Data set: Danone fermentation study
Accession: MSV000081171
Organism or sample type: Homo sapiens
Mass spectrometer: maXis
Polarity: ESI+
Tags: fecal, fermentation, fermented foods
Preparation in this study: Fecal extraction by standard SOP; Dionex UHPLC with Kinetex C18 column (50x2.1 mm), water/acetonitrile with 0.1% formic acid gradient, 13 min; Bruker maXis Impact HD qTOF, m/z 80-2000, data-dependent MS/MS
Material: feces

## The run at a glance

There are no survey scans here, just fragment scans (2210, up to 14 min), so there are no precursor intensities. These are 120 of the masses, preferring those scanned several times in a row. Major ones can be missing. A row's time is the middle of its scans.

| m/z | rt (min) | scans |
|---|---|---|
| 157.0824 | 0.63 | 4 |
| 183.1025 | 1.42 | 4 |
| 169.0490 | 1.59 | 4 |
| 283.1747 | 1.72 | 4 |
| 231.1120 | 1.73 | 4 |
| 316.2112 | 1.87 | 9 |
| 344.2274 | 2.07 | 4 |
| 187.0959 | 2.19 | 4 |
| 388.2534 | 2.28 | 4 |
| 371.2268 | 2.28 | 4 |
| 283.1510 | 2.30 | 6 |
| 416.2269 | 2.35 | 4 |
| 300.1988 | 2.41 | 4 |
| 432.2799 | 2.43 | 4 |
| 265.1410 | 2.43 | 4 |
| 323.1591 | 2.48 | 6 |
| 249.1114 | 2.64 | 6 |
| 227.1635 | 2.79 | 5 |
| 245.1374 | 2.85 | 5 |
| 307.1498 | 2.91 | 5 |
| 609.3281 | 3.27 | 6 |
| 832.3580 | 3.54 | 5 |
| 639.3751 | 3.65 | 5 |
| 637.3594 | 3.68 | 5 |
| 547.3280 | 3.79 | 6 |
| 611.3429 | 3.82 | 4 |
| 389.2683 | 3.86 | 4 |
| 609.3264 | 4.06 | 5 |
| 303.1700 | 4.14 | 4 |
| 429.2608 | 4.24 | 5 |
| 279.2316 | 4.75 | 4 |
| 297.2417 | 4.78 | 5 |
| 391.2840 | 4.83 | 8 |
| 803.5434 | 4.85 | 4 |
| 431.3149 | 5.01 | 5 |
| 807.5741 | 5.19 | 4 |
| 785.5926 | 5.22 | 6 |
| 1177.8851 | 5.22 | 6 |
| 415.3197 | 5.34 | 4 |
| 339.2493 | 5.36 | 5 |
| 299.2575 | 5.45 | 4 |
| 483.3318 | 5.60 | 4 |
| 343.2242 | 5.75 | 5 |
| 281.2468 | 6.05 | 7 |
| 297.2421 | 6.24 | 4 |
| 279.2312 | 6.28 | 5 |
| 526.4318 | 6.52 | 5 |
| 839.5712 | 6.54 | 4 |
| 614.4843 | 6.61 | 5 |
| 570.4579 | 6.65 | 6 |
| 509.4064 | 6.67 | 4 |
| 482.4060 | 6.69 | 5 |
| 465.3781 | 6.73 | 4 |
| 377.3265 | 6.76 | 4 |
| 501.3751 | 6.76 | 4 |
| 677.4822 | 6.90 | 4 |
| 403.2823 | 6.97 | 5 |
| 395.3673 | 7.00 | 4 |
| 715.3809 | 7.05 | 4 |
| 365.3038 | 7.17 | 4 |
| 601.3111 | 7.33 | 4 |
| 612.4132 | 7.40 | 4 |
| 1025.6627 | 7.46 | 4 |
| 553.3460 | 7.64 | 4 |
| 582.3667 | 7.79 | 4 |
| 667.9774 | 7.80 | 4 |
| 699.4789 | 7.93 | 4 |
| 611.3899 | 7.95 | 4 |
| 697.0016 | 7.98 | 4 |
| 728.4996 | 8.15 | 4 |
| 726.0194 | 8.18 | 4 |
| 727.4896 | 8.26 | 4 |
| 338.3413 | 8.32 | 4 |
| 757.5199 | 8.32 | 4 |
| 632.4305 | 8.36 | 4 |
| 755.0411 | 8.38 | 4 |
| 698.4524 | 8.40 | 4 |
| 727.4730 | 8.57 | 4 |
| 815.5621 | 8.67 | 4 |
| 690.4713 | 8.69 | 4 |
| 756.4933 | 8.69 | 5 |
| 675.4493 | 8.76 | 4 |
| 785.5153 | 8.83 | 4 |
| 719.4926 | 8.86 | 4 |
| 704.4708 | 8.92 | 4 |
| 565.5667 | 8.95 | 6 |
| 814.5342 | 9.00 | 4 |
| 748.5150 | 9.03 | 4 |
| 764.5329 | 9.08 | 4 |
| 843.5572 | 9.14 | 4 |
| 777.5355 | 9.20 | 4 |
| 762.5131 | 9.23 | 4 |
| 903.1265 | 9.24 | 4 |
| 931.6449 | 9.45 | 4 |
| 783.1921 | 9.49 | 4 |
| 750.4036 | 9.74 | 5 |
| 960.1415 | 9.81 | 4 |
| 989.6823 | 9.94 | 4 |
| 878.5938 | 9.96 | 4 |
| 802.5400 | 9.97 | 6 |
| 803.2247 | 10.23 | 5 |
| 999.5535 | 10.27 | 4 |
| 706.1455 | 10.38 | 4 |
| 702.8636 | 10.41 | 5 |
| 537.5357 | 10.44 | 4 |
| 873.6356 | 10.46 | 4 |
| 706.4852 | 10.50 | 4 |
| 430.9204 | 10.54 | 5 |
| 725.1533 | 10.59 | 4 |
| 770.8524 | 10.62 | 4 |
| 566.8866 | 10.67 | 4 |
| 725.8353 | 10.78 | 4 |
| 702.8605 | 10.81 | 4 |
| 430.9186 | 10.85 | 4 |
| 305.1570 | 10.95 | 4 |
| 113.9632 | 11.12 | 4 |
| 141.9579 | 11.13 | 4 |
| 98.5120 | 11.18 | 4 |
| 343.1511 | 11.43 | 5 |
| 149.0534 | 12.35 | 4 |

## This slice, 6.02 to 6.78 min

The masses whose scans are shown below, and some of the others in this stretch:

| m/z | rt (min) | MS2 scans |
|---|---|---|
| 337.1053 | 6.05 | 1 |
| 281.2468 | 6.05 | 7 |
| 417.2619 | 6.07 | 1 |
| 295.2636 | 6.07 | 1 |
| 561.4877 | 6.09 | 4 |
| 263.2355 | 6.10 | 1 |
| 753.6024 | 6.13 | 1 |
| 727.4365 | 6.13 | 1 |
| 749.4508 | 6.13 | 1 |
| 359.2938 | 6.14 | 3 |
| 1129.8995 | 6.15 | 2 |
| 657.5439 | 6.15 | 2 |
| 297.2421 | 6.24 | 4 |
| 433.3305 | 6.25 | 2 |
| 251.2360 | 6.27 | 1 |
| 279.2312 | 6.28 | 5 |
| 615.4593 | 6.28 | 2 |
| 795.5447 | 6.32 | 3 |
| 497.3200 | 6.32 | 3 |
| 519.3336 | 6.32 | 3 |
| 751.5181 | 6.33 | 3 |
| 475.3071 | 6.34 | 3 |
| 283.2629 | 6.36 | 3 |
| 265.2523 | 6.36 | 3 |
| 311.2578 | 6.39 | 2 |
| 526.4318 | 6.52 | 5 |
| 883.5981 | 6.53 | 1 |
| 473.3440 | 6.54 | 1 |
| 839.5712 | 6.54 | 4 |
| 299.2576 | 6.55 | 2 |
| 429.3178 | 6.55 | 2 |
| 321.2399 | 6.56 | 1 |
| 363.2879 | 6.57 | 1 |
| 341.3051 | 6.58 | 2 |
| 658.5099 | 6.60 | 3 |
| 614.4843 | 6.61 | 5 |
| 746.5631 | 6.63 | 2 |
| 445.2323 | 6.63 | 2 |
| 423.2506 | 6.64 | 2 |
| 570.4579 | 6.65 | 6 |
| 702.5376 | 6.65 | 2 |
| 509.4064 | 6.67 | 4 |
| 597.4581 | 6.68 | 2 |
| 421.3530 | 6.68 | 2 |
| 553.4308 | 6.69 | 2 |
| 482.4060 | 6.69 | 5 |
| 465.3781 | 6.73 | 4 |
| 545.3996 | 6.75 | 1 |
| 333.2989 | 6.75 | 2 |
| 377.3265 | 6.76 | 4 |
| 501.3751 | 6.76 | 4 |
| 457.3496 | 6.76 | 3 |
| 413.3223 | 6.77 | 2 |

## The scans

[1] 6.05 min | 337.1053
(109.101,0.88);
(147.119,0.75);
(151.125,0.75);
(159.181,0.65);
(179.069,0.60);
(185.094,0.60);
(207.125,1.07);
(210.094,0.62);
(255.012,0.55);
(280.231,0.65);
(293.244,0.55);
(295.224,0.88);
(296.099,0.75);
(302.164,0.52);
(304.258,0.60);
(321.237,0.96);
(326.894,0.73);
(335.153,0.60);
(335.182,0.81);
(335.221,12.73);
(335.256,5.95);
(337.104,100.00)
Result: Ion formula C18H18NaO5+; adduct and structure open. This ion alone may not settle the call.

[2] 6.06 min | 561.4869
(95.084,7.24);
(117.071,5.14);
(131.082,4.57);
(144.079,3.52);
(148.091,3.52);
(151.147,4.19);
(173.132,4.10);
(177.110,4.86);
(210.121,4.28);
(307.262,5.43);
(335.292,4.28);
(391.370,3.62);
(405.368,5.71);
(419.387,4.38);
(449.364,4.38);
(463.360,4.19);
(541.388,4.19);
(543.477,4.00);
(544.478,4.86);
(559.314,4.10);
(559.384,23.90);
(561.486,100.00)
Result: Ion formula probably C36H65O4+. This scan alone may not settle the call.

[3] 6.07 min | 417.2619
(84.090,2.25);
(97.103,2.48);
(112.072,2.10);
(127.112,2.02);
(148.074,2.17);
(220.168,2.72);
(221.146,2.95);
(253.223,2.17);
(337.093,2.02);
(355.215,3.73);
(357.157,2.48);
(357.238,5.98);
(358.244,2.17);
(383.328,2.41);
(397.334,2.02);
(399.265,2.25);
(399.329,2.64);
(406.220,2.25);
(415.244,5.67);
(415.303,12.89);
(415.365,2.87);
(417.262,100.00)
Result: Ion formula probably C23H38NaO5+. This scan alone may not settle the call.

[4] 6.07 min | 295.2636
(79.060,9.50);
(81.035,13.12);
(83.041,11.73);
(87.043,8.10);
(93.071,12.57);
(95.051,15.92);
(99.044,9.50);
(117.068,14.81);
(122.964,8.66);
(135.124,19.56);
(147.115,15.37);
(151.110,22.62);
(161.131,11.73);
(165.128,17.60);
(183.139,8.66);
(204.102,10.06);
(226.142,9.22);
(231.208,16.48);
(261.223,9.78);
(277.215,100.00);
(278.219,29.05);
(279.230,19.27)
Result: Ion formula C19H35O2+; adduct and structure open. This scan alone may not settle the call. Much of the strong signal is not assigned to this ion.

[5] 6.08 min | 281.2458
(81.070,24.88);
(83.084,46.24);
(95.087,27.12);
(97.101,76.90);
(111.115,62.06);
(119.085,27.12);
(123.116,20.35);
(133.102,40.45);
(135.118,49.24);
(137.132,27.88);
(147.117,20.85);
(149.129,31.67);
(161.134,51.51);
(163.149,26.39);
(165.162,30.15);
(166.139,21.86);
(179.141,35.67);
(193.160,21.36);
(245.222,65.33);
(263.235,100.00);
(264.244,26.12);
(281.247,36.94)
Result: Ion formula C18H33O2+; adduct and structure open. This scan alone may not settle the call.

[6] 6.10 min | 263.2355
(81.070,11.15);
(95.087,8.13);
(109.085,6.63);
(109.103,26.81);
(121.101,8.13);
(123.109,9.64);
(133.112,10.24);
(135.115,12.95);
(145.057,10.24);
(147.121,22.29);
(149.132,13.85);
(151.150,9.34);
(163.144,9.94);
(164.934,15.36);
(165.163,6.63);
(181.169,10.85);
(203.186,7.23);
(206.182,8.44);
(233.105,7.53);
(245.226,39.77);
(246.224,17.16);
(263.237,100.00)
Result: Ion formula probably C18H31O+.

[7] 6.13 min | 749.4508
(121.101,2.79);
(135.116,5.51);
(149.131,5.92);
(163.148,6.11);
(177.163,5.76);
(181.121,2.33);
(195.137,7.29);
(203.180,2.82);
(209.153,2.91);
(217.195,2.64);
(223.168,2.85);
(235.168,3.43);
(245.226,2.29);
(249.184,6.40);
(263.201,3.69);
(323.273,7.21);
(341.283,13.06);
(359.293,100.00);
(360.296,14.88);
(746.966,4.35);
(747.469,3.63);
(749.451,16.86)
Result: Fragments with one fitting formula: 163.148 C12H19+, 149.131 C11H17+, 135.116 C10H15+.

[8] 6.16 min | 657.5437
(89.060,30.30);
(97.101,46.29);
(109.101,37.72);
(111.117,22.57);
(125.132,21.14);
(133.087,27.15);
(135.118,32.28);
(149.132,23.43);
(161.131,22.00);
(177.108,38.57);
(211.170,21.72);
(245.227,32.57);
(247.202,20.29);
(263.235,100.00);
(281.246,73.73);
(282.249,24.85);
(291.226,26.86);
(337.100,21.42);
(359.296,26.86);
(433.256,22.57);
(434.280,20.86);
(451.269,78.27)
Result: Ion formula probably C42H73O5+.

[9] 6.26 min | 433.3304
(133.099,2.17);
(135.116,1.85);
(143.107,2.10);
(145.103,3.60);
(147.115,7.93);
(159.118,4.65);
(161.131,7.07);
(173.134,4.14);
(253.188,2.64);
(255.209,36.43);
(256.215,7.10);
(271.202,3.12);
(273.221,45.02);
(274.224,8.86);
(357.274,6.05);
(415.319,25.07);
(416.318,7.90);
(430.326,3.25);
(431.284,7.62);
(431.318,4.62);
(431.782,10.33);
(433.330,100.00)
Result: Ion formula C27H45O4+; adduct and structure open. This scan alone may not settle the call.
Fragment ions:
- 135.116 = C10H15+
- 147.115 = C11H15+
- 161.131 = C12H17+
- 255.209 = C19H27+
- 273.221 = C19H29O+
- 415.319 = C27H43O3+
- 433.330 = precursor
Ranked candidates for C27H44O4 [M+H]+:
- CC1COC(C2(O)OC3CC4C5CCC6CC(O)CCC6(C)C5CCC4(C)C3C2C)C1, p=16%
- Barbourgenin, CC1C2C(CC3C4CCC5CC(O)CCC5(C)C4CCC32C)OC12CCC(CO)CO2, p=7%
- CC1COC2(OC3CC4C5CCC6CC(O)CCC6(C)C5CCC4(C)C3C2C)C(O)C1, p=6%
- CC1COC2(OC3CC4C5CCC6CC(O)CCC6(C)C5CCC4(C)C3C2C)C1CO, p=3%
- other, p=68%

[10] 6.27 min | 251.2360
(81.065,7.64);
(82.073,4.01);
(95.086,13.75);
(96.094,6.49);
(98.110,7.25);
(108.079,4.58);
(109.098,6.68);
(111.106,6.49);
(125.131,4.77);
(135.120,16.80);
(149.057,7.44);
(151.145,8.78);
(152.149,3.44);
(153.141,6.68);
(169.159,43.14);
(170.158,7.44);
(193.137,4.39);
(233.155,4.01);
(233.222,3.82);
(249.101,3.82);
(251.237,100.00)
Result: Ion formula C17H31O+; adduct and structure open. This scan alone may not settle the call.

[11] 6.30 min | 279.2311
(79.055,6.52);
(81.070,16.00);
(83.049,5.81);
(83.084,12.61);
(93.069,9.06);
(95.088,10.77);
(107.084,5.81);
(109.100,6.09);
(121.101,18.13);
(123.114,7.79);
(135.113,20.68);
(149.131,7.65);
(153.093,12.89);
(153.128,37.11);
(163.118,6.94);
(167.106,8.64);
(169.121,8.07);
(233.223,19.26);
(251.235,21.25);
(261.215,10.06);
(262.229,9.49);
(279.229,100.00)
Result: Ion formula C18H31O2+; adduct and structure open.

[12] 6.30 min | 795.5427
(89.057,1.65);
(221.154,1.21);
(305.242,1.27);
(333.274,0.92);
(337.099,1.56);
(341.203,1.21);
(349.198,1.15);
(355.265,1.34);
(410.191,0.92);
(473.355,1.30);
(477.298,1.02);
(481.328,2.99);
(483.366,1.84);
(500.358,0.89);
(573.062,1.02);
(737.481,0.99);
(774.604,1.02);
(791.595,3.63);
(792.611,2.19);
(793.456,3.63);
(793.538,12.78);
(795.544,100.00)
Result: Ion formula probably C39H80NaO14+. This ion alone may not settle the call.

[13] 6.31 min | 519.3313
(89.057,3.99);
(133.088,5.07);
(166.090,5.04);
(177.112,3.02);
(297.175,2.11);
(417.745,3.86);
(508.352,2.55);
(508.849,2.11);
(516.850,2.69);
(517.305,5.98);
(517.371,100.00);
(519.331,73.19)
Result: Ion formula probably C30H47O7+. The call may need more than this one scan.

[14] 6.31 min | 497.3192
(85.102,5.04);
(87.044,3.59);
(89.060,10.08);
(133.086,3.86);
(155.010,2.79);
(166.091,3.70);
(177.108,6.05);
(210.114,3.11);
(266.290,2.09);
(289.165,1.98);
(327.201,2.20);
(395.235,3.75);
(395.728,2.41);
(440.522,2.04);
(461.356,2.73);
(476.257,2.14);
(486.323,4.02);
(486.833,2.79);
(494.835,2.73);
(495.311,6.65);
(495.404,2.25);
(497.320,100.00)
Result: Fragments with one fitting formula: 133.086 C6H13O3+, 89.060 C4H9O2+, 87.044 C4H7O2+. Possible markers: 133.086 (polyethylene glycol unit), 89.060 (polyethylene glycol unit).

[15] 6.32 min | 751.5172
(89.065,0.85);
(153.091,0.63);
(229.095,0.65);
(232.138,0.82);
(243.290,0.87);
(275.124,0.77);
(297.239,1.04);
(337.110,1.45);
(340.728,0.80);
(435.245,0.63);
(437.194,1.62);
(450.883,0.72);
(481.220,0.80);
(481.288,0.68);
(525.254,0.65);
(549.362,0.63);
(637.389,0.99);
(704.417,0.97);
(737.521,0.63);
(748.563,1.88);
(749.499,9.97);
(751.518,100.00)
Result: Ion formula probably C37H76NaO13+. This ion alone may not settle the call.

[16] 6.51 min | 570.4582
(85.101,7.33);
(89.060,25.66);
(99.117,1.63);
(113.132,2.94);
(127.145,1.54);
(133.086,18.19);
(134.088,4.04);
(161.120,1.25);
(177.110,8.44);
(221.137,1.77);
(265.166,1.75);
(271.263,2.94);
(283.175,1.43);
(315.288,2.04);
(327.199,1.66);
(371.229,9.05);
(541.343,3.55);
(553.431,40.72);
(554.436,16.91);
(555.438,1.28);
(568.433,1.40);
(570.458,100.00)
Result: Ion C29H64NO9+, likely [M+NH4]+ of C29H60O9; structure open. Likely class: Organooxygen compounds.
Fragment ions:
- 85.101 = C6H13+
- 89.060 = C4H9O2+
- 99.117 = C7H15+
- 113.132 = C8H17+
- 133.086 = C6H13O3+
- 221.137 = C10H21O5+
- 271.263 = C17H35O2+
- 327.199 = C14H31O8+
- 553.431 = C29H61O9+
- 570.458 = precursor
Ranked candidates for C29H60O9 [M+NH4]+:
- CCCCCCCCCCCCCOCCOCCOCCOCCOCCOCCOCCOCCO, p=33%
- CC(C)CCCCCCCCCCOCCOCCOCCOCCOCCOCCOCCOCCO, p=7%
- other, p=60%

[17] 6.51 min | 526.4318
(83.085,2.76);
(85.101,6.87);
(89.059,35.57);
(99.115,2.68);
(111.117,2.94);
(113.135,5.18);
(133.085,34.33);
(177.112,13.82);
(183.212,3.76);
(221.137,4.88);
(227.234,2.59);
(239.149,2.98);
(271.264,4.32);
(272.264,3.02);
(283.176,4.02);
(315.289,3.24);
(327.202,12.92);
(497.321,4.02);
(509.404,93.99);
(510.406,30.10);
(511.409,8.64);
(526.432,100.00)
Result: Ion C27H60NO8+, likely [M+NH4]+ of C27H56O8; structure open. Likely class: Organooxygen compounds.
Fragment ions:
- 85.101 = C6H13+
- 327.202 = C14H31O8+
- 509.404 = C27H57O8+
- 526.432 = precursor
Ranked candidates for C27H56O8 [M+NH4]+:
- CCCCCCCCCCCCCOCCOCCOCCOCCOCCOCCOCCO, p=23%
- CC(C)CCCCCCCCCCOCCOCCOCCOCCOCCOCCOCCO, p=16%
- other, p=61%

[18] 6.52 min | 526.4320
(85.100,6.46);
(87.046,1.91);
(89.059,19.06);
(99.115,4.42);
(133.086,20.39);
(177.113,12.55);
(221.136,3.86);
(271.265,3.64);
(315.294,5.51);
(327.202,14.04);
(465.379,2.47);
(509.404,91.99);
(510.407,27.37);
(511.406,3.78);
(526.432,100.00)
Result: Ion C27H60NO8+, likely [M+NH4]+ of C27H56O8; structure open. Likely class: Organooxygen compounds.
Fragment ions:
- 85.100 = C6H13+
- 509.404 = C27H57O8+
- 526.432 = precursor
Ranked candidates for C27H56O8 [M+NH4]+:
- CCCCCCCCCCCCCOCCOCCOCCOCCOCCOCCOCCO, p=23%
- CC(C)CCCCCCCCCCOCCOCCOCCOCCOCCOCCOCCO, p=16%
- other, p=61%

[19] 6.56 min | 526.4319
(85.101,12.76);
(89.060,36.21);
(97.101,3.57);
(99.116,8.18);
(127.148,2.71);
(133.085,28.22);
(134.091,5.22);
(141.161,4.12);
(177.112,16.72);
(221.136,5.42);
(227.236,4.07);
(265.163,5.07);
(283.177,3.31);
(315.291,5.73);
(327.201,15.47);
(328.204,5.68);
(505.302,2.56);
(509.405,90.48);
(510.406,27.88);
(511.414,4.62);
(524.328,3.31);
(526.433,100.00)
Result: Ion C27H60NO8+, likely [M+NH4]+ of C27H56O8; structure open. Likely class: Organooxygen compounds.
Fragment ions:
- 85.101 = C6H13+
- 99.116 = C7H15+
- 227.236 = C15H31O+
- 265.163 = C12H25O6+
- 327.201 = C14H31O8+
- 509.405 = C27H57O8+
- 526.433 = precursor
Ranked candidates for C27H56O8 [M+NH4]+:
- CCCCCCCCCCCCCOCCOCCOCCOCCOCCOCCOCCO, p=23%
- CC(C)CCCCCCCCCCOCCOCCOCCOCCOCCOCCOCCO, p=16%
- other, p=61%

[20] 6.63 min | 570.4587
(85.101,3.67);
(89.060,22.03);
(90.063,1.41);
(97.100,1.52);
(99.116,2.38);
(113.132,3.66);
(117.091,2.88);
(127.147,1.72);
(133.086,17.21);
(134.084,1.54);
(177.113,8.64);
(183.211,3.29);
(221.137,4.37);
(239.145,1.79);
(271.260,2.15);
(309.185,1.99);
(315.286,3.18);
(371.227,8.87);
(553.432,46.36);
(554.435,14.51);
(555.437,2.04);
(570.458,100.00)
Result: Ion C29H64NO9+, likely [M+NH4]+ of C29H60O9; structure open. Likely class: Organooxygen compounds.
Fragment ions:
- 85.101 = C6H13+
- 89.060 = C4H9O2+
- 99.116 = C7H15+
- 113.132 = C8H17+
- 117.091 = C6H13O2+
- 133.086 = C6H13O3+
- 183.211 = C13H27+
- 221.137 = C10H21O5+
- 371.227 = C16H35O9+
- 553.432 = C29H61O9+
- 570.458 = precursor
Ranked candidates for C29H60O9 [M+NH4]+:
- CCCCCCCCCCCCCOCCOCCOCCOCCOCCOCCOCCOCCO, p=33%
- CC(C)CCCCCCCCCCOCCOCCOCCOCCOCCOCCOCCOCCO, p=7%
- other, p=60%

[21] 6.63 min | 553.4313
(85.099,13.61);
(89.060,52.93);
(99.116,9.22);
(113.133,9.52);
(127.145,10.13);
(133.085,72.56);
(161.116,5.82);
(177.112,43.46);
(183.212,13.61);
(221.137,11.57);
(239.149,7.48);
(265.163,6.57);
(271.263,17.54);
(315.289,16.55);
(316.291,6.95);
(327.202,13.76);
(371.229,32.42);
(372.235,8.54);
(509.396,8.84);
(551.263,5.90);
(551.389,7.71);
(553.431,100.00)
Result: Comes out with scan 16, and together they fit one molecule, C29H60O9, as [M+NH4]+ there and [M+H]+ here. The ion is then C29H61O9+.
Fragment ions:
- 89.060 = C4H9O2+
- 99.116 = C7H15+
- 133.085 = C6H13O3+
- 161.116 = C8H17O3+
- 177.112 = C8H17O4+
- 221.137 = C10H21O5+
- 265.163 = C12H25O6+
- 271.263 = C17H35O2+
- 315.289 = C19H39O3+
- 553.431 = precursor
Ranked candidates for C29H60O9 [M+H]+:
- CCCCCCCCCCCCCOCCOCCOCCOCCOCCOCCOCCOCCO, p=36%
- CC(C)CCCCCCCCCCOCCOCCOCCOCCOCCOCCOCCOCCO, p=5%
- other, p=59%

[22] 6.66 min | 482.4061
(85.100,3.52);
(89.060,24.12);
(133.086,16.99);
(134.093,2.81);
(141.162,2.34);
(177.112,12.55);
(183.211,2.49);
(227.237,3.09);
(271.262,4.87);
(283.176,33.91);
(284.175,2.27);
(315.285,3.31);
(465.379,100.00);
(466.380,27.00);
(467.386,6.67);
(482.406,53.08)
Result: Ion C25H56NO7+, likely [M+NH4]+ of C25H52O7; structure open. Likely class: Organooxygen compounds.
Fragment ions:
- 465.379 = C25H53O7+
- 482.406 = precursor
Ranked candidates for C25H52O7 [M+NH4]+:
- CCCCCCCCCCCCCOCCOCCOCCOCCOCCOCCO, p=33%
- CC(C)CCCCCCCCCCOCCOCCOCCOCCOCCOCCO, p=15%
- other, p=52%

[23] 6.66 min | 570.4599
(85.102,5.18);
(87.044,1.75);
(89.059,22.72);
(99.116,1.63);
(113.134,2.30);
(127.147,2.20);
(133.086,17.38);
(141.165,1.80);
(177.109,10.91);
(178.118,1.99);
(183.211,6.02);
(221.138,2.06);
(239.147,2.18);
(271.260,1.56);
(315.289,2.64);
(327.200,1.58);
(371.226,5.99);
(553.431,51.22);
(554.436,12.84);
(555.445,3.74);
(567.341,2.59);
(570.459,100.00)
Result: Ion C29H64NO9+, likely [M+NH4]+ of C29H60O9; structure open. Likely class: Organooxygen compounds.
Fragment ions:
- 89.059 = C4H9O2+
- 133.086 = C6H13O3+
- 183.211 = C13H27+
- 221.138 = C10H21O5+
- 239.147 = C10H23O6+
- 371.226 = C16H35O9+
- 553.431 = C29H61O9+
- 570.459 = precursor
Ranked candidates for C29H60O9 [M+NH4]+:
- CCCCCCCCCCCCCOCCOCCOCCOCCOCCOCCOCCOCCO, p=33%
- CC(C)CCCCCCCCCCOCCOCCOCCOCCOCCOCCOCCOCCO, p=7%
- other, p=60%

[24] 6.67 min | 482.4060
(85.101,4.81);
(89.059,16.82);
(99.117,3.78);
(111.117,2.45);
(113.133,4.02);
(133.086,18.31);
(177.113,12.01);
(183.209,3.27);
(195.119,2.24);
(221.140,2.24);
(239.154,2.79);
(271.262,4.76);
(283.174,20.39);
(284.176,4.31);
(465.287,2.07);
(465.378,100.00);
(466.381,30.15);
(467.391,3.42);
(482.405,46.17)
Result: Ion C25H56NO7+, likely [M+NH4]+ of C25H52O7; structure open. Likely class: Organooxygen compounds.
Fragment ions:
- 85.101 = C6H13+
- 113.133 = C8H17+
- 283.174 = C12H27O7+
- 465.378 = C25H53O7+
- 482.405 = precursor
Ranked candidates for C25H52O7 [M+NH4]+:
- CCCCCCCCCCCCCOCCOCCOCCOCCOCCOCCO, p=33%
- CC(C)CCCCCCCCCCOCCOCCOCCOCCOCCOCCO, p=15%
- other, p=52%

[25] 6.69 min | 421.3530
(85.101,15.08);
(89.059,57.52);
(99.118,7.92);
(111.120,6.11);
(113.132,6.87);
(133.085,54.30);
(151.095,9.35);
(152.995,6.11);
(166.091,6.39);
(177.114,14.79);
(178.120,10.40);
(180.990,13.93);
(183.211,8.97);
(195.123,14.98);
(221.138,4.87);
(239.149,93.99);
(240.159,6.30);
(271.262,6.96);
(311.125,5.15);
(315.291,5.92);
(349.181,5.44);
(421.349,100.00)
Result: Ion C23H49O6+, likely [M+H]+ of C23H48O6; structure open. Likely class: Organooxygen compounds.
Fragment ions:
- 85.101 = C6H13+
- 113.132 = C8H17+
- 151.095 = C6H15O4+
- 195.123 = C8H19O5+
- 239.149 = C10H23O6+
- 271.262 = C17H35O2+
- 421.349 = precursor
Ranked candidates for C23H48O6 [M+H]+:
- 2-[2-[2-[2-(2-tridecoxyethoxy)ethoxy]ethoxy]ethoxy]ethanol, CCCCCCCCCCCCCOCCOCCOCCOCCOCCO, p=46%
- CC(C)CC(C)CC(C)CC(C)COCCOCCOCCOCCOCCO, p=4%
- CC(C)CC(C)CCCC(C)CCOCCOCCOCCOCCOCCO, p=3%
- other, p=47%

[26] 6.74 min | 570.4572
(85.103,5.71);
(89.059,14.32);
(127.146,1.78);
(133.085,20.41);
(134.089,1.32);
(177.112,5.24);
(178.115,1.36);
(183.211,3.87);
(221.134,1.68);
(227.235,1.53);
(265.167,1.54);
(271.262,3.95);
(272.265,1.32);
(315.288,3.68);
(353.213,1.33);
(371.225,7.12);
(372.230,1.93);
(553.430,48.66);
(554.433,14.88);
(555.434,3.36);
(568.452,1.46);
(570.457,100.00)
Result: Ion C29H64NO9+, likely [M+NH4]+ of C29H60O9; structure open. Likely class: Organooxygen compounds.
Fragment ions:
- 89.059 = C4H9O2+
- 133.085 = C6H13O3+
- 177.112 = C8H17O4+
- 271.262 = C17H35O2+
- 371.225 = C16H35O9+
- 553.430 = C29H61O9+
- 570.457 = precursor
Ranked candidates for C29H60O9 [M+NH4]+:
- CCCCCCCCCCCCCOCCOCCOCCOCCOCCOCCOCCOCCO, p=33%
- CC(C)CCCCCCCCCCOCCOCCOCCOCCOCCOCCOCCOCCO, p=7%
- other, p=60%

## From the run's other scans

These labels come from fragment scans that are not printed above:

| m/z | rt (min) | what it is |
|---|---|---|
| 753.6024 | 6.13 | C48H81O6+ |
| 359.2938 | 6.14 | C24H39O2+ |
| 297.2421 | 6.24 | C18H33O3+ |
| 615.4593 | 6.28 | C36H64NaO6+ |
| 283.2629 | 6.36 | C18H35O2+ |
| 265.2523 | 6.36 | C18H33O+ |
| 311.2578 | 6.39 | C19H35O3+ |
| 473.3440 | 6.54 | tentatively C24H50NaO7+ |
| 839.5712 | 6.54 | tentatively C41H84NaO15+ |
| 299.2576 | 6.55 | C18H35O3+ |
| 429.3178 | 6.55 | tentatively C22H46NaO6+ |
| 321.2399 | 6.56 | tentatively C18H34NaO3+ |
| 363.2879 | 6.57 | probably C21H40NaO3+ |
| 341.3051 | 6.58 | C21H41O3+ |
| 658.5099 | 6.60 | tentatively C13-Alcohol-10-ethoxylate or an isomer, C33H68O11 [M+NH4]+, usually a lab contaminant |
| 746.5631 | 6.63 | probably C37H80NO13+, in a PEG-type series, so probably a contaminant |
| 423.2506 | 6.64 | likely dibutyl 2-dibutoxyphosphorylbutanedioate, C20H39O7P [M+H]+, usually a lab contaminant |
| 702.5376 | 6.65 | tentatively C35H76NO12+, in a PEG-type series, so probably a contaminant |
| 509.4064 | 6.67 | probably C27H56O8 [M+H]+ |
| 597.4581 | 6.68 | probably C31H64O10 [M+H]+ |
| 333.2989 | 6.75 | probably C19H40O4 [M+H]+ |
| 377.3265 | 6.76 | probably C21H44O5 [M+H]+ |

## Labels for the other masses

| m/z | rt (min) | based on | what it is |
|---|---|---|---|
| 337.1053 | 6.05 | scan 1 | probably C18H18NaO5+ |
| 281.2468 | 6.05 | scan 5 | probably C18H33O2+ |
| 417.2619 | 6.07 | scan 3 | tentatively C23H38NaO5+ |
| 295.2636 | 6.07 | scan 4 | probably C19H35O2+ (the spectrum may be mixed) |
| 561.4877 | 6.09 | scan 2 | tentatively C36H65O4+ |
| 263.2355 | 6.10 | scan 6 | tentatively C18H31O+ |
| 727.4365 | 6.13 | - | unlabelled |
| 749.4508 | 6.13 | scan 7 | unlabelled |
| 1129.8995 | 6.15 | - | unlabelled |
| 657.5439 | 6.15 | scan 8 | tentatively C42H73O5+ |
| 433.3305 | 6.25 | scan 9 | probably C27H45O4+ |
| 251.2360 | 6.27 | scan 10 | probably C17H31O+ |
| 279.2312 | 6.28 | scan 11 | probably C18H31O2+ |
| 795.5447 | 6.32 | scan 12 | tentatively C39H80NaO14+ |
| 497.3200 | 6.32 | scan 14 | unlabelled |
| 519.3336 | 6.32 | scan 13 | tentatively C30H47O7+ |
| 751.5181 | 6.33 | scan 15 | tentatively C37H76NaO13+ |
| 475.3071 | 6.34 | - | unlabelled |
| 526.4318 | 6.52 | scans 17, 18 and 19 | probably C27H56O8 [M+NH4]+, in a PEG-type series, so probably a contaminant |
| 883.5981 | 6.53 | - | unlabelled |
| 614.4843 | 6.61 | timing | probably [M+NH4]+ of the molecule that gives 597.4581 (C31H64O10) |
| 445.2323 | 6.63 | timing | probably [M+Na]+ of the molecule that gives 423.2506 (likely dibutyl 2-dibutoxyphosphorylbutanedioate), usually a lab contaminant |
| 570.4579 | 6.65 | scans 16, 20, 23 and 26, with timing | probably [M+NH4]+ of the molecule that gives 553.4308 (C29H60O9) |
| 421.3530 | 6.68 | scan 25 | probably C23H48O6 [M+H]+ |
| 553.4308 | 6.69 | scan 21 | probably C29H60O9 [M+H]+ |
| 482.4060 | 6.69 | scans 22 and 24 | probably C25H52O7 [M+NH4]+, in a PEG-type series, so probably a contaminant |
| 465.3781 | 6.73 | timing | probably [M+H]+ of the molecule that gives 482.4060 (C25H52O7), in a PEG-type series, so probably a contaminant |
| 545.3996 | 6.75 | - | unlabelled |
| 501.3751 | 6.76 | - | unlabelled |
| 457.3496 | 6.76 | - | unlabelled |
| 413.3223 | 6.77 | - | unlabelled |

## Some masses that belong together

- At 6.64 min, 2 masses probably come from one molecule, likely dibutyl 2-dibutoxyphosphorylbutanedioate (C20H39O7P), usually a lab contaminant: 423.2506 [M+H]+ and 445.2323 [M+Na]+.
- At 6.68 min, 2 masses probably come from one molecule, C31H64O10: 597.4581 [M+H]+ and 614.4843 [M+NH4]+.
- At 6.69 min, 2 masses probably come from one molecule, C29H60O9: 553.4308 [M+H]+ and 570.4579 [M+NH4]+.
- At 6.69 min, 2 masses probably come from one molecule, C25H52O7, in a PEG-type series, so probably a contaminant: 482.4060 [M+NH4]+ and 465.3781 [M+H]+.